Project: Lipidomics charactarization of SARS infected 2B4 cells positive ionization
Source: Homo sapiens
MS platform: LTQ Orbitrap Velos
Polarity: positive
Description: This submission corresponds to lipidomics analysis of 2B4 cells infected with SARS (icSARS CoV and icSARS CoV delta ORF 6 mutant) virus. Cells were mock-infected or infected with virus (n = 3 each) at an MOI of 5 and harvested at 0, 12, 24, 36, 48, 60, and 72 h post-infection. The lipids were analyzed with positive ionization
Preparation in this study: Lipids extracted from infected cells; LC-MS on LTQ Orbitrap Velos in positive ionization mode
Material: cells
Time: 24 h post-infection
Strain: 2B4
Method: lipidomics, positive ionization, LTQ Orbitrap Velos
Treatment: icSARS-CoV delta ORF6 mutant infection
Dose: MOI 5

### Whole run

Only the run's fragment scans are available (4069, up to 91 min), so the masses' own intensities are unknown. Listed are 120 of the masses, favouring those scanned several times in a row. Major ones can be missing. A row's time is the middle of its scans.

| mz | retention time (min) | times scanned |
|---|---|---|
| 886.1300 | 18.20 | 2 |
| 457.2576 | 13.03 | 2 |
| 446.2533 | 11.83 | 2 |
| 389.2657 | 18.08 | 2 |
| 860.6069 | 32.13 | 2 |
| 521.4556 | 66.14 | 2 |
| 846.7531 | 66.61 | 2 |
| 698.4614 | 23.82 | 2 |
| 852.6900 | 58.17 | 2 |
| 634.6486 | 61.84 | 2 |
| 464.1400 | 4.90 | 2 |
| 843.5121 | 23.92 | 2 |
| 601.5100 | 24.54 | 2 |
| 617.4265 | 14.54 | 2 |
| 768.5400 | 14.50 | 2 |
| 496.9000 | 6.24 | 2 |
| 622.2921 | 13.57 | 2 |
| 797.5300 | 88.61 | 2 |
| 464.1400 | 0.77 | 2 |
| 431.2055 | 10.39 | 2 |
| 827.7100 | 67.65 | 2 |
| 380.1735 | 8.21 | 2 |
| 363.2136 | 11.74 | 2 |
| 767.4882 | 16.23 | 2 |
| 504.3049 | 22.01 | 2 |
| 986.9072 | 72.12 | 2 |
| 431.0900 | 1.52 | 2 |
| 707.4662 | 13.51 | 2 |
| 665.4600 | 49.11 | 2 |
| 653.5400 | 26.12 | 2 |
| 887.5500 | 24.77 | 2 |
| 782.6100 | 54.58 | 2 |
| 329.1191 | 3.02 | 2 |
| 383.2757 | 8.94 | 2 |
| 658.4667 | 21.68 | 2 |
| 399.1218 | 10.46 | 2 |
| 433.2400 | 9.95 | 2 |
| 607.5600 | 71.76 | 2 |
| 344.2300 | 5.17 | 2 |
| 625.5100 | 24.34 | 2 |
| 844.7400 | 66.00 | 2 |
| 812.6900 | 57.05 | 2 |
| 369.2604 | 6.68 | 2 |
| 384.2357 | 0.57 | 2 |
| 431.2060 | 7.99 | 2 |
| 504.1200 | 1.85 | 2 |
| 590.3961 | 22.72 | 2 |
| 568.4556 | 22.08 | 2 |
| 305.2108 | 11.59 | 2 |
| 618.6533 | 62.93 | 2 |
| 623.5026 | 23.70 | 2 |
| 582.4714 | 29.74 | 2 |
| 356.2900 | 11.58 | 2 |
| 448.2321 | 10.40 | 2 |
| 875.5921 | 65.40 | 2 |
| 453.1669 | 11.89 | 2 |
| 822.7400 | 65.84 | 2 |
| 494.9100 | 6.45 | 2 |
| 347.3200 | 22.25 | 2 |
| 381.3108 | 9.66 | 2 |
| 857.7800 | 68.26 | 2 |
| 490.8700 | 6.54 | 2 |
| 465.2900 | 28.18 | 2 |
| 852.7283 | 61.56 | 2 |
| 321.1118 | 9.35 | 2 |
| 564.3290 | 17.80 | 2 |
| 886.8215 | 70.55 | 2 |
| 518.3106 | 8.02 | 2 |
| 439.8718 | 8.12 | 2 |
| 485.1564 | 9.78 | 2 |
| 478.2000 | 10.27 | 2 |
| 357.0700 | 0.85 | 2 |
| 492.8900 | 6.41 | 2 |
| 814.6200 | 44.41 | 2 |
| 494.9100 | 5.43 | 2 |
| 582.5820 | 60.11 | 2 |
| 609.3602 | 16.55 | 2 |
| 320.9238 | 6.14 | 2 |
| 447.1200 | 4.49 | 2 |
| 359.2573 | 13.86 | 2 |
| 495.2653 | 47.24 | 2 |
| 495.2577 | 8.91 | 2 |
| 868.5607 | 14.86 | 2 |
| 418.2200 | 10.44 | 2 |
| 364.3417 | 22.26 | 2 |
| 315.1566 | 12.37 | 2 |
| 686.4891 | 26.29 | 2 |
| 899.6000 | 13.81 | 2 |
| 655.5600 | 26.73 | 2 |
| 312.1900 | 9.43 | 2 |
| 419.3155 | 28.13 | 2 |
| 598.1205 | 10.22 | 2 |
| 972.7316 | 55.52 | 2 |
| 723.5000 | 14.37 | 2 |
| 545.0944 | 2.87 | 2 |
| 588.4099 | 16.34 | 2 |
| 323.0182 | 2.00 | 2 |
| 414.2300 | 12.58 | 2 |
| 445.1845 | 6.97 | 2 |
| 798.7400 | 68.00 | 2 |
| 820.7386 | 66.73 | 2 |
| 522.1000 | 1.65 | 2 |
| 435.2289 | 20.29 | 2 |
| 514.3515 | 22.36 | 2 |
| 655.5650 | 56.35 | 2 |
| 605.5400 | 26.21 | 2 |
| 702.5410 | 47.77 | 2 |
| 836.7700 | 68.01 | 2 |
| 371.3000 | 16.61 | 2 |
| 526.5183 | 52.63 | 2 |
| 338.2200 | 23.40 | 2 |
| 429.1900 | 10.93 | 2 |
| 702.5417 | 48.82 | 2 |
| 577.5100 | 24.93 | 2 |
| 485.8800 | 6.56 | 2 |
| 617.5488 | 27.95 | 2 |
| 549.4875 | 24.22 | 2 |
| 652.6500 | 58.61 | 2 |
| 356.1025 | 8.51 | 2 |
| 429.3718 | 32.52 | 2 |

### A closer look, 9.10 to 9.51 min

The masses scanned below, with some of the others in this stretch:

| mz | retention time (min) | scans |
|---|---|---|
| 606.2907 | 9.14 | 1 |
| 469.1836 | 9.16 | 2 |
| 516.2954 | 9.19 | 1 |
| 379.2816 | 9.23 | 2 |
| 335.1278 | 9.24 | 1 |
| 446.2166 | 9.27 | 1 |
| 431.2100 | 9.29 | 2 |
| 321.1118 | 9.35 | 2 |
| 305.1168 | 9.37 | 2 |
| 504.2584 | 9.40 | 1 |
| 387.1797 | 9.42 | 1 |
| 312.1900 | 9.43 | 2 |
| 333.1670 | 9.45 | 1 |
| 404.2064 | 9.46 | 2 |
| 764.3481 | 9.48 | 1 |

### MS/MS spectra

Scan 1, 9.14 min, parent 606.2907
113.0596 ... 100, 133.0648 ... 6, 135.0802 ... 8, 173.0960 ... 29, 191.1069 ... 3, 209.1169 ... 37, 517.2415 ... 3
C31H44NO11+; most likely C31H40O11 as [M+NH4]+. No structure assigned.
Peak assignments: 113.0596 C6H9O2+; 133.0648 C9H9O+; 135.0802 C9H11O+; 173.0960 C12H13O+; 209.1169 C12H17O3+

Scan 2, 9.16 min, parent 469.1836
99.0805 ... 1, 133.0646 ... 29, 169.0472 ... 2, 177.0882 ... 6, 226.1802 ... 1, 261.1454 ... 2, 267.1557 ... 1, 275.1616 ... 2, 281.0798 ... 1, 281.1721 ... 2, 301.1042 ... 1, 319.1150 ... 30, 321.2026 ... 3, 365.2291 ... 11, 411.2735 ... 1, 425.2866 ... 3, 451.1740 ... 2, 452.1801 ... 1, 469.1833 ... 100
Tentative composition C24H30NaO8+. A better scan would help confirm this.
Peak assignments: 133.0646 C9H9O+; 169.0472 C6H10NaO4+; 177.0882 C9H14NaO2+; 261.1454 C14H22NaO3+; 267.1557 C13H24NaO4+; 275.1616 C15H24NaO3+; 301.1042 C15H18NaO5+; 319.1150 C15H20NaO6+; 451.1740 C24H28NaO7+; 469.1833 C24H30NaO8+ precursor

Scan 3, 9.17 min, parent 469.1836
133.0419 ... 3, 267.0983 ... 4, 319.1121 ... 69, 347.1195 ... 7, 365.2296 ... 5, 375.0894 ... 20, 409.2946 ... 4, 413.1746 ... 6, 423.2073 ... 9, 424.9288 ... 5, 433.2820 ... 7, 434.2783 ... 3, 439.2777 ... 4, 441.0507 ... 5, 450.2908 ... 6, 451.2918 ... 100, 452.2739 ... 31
Tentative composition C24H30NaO8+. A better scan would help confirm this. Some main peaks are unassigned, so the spectrum may be mixed.

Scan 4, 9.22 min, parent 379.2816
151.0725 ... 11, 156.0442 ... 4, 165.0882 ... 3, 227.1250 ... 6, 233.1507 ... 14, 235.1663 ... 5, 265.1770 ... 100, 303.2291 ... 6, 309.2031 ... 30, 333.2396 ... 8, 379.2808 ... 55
Candidate ion formulas, none certain: C21H40NaO4+, score 0.14.

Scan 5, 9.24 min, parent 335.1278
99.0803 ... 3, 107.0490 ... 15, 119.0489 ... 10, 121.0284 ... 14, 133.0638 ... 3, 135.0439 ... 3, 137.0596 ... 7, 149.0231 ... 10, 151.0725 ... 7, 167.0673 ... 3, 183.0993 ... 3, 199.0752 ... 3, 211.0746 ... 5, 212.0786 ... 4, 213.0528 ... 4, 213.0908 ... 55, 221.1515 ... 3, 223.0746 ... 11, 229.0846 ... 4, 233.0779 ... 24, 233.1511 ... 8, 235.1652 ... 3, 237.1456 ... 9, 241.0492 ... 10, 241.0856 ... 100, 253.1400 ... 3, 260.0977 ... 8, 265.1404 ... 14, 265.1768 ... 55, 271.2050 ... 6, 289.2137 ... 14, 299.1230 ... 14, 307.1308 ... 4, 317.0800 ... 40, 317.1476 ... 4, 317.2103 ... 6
Tentative composition C21H19O4+.
Peak assignments: 107.0490 C7H7O+; 119.0489 C8H7O+; 121.0284 C7H5O2+; 137.0596 C8H9O2+; 149.0231 C8H5O3+; 211.0746 C14H11O2+; 213.0908 C14H13O2+; 223.0746 C15H11O2+; 241.0492 C14H9O4+; 241.0856 C15H13O3+

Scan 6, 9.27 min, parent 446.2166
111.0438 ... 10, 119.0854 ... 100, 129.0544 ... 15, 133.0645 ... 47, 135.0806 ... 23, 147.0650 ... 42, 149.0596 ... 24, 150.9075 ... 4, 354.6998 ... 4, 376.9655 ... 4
Tentative composition C24H32NO7+. A better scan would help confirm this.
Peak assignments: 111.0438 C6H7O2+; 119.0854 C9H11+; 129.0544 C6H9O3+; 133.0645 C9H9O+; 135.0806 C9H11O+; 147.0650 C6H11O4+; 149.0596 C9H9O2+

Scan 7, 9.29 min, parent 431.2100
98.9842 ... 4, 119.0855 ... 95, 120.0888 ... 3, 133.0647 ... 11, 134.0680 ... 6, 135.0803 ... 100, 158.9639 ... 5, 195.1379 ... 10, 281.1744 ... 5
Small ions: 135.0803 C9H11O+, 119.0855 C9H11+.

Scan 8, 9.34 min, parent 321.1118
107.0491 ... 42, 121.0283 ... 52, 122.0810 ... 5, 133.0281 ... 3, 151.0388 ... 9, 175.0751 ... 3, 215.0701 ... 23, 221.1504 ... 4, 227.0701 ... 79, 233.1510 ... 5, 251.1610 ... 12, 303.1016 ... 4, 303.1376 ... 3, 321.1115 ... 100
C20H17O4+; most likely C20H16O4 as [M+H]+. No structure assigned.
Peak assignments: 107.0491 C7H7O+; 121.0283 C7H5O2+; 133.0281 C8H5O2+; 151.0388 C8H7O3+; 215.0701 C13H11O3+; 227.0701 C14H11O3+; 303.1016 C20H15O3+; 321.1115 C20H17O4+ precursor

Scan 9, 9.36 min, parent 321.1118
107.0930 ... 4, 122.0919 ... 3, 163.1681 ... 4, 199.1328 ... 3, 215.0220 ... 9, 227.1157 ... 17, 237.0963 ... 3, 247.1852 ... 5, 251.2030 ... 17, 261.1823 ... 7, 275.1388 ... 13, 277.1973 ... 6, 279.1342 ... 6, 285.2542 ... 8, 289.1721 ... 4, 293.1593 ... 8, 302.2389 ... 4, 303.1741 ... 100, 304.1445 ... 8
Composition C20H17O4+; not identified further. A better scan would help confirm this. Some main peaks are unassigned, so the spectrum may be mixed.

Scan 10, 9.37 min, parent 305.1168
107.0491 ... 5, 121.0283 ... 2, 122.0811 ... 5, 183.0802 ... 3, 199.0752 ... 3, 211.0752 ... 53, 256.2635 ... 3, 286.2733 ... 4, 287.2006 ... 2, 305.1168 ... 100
C20H17O3+; most likely C20H16O3 as [M+H]+. No structure assigned.
Ranked candidates for C20H16O3 [M+H]+: 4-[2,2-bis(4-hydroxyphenyl)ethenyl]phenol, Oc1ccc(C=C(c2ccc(O)cc2)c2ccc(O)cc2)cc1 0.19; Cc1cc(C(=C2C=CC(=O)C=C2)c2ccc(O)cc2)ccc1O 0.14; not listed 0.67
Peak assignments: 107.0491 C7H7O+; 183.0802 C13H11O+; 199.0752 C13H11O2+; 211.0752 C14H11O2+; 305.1168 C20H17O3+ precursor

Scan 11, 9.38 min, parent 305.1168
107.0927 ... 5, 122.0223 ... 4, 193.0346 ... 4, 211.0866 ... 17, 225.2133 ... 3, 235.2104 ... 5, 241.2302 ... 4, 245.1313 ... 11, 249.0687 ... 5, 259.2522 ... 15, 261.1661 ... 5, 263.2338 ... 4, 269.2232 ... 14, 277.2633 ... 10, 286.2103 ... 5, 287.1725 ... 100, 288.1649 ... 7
Composition C20H17O3+; not identified further. A better scan would help confirm this. Some main peaks are unassigned, so the spectrum may be mixed.

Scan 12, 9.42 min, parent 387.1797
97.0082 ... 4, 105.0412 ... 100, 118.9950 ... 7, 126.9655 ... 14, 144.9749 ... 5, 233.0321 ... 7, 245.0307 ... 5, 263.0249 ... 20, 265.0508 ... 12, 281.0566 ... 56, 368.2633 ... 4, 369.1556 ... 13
Tentative composition C22H27O6+. A better scan would help confirm this. Some main peaks are unassigned, so the spectrum may be mixed.

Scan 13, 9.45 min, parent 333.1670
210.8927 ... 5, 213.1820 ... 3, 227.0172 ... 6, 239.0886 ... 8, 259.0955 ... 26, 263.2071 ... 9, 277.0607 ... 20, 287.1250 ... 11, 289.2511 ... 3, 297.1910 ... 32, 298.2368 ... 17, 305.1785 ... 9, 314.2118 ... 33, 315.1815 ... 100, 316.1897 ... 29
Tentative composition C17H26NaO5+. A better scan would help confirm this. Some main peaks are unassigned, so the spectrum may be mixed.

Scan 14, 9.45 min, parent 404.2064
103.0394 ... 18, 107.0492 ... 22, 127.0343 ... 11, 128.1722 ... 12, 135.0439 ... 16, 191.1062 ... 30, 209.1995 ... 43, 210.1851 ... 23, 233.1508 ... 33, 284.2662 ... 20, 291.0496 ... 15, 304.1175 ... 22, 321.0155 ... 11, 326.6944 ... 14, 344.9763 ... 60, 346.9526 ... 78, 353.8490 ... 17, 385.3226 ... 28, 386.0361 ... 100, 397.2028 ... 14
Tentative composition C22H30NO6+. A better scan would help confirm this.

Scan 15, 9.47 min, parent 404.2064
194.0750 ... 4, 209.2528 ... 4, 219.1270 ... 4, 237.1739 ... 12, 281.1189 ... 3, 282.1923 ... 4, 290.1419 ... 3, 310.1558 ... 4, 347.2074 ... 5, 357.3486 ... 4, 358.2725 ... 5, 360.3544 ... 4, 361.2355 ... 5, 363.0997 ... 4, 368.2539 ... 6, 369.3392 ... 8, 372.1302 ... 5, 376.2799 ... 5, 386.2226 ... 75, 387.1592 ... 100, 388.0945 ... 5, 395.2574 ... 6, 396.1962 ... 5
Tentative composition C22H30NO6+. A better scan would help confirm this. Some main peaks are unassigned, so the spectrum may be mixed.

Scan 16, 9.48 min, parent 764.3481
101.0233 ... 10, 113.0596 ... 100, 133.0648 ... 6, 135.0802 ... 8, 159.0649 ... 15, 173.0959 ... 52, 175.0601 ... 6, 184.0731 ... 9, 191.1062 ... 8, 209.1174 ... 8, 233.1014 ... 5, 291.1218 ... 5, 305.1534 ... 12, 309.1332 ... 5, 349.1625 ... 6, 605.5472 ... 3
C38H54NO15+; most likely C38H50O15 as [M+NH4]+. No structure assigned.
Peak assignments: 101.0233 C4H5O3+; 113.0596 C6H9O2+; 133.0648 C9H9O+; 135.0802 C9H11O+; 159.0649 C7H11O4+; 173.0959 C12H13O+; 175.0601 C7H11O5+; 191.1062 C12H15O2+; 209.1174 C12H17O3+; 233.1014 C10H17O6+; 291.1218 C16H19O5+; 305.1534 C21H21O2+; 309.1332 C16H21O6+

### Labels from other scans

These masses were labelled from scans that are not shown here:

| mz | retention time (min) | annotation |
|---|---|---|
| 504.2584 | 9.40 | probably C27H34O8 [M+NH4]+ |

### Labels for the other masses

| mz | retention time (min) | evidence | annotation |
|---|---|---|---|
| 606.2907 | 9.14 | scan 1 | probably C31H40O11 [M+NH4]+ |
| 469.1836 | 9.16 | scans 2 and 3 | tentatively C24H30NaO8+ |
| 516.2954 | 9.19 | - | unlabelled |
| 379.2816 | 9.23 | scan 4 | unlabelled |
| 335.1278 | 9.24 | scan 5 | tentatively C21H19O4+ |
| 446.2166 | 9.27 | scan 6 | tentatively C24H32NO7+ |
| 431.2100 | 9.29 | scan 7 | unlabelled |
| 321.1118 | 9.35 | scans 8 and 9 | probably C20H16O4 [M+H]+ |
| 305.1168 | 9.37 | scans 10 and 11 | probably C20H16O3 [M+H]+ |
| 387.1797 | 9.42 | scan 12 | tentatively C22H27O6+ (the spectrum may be mixed) |
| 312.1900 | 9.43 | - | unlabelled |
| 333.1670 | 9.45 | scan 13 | tentatively C17H26NaO5+ (the spectrum may be mixed) |
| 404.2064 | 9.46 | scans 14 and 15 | tentatively C22H30NO6+ |
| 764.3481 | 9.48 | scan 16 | probably C38H50O15 [M+NH4]+ |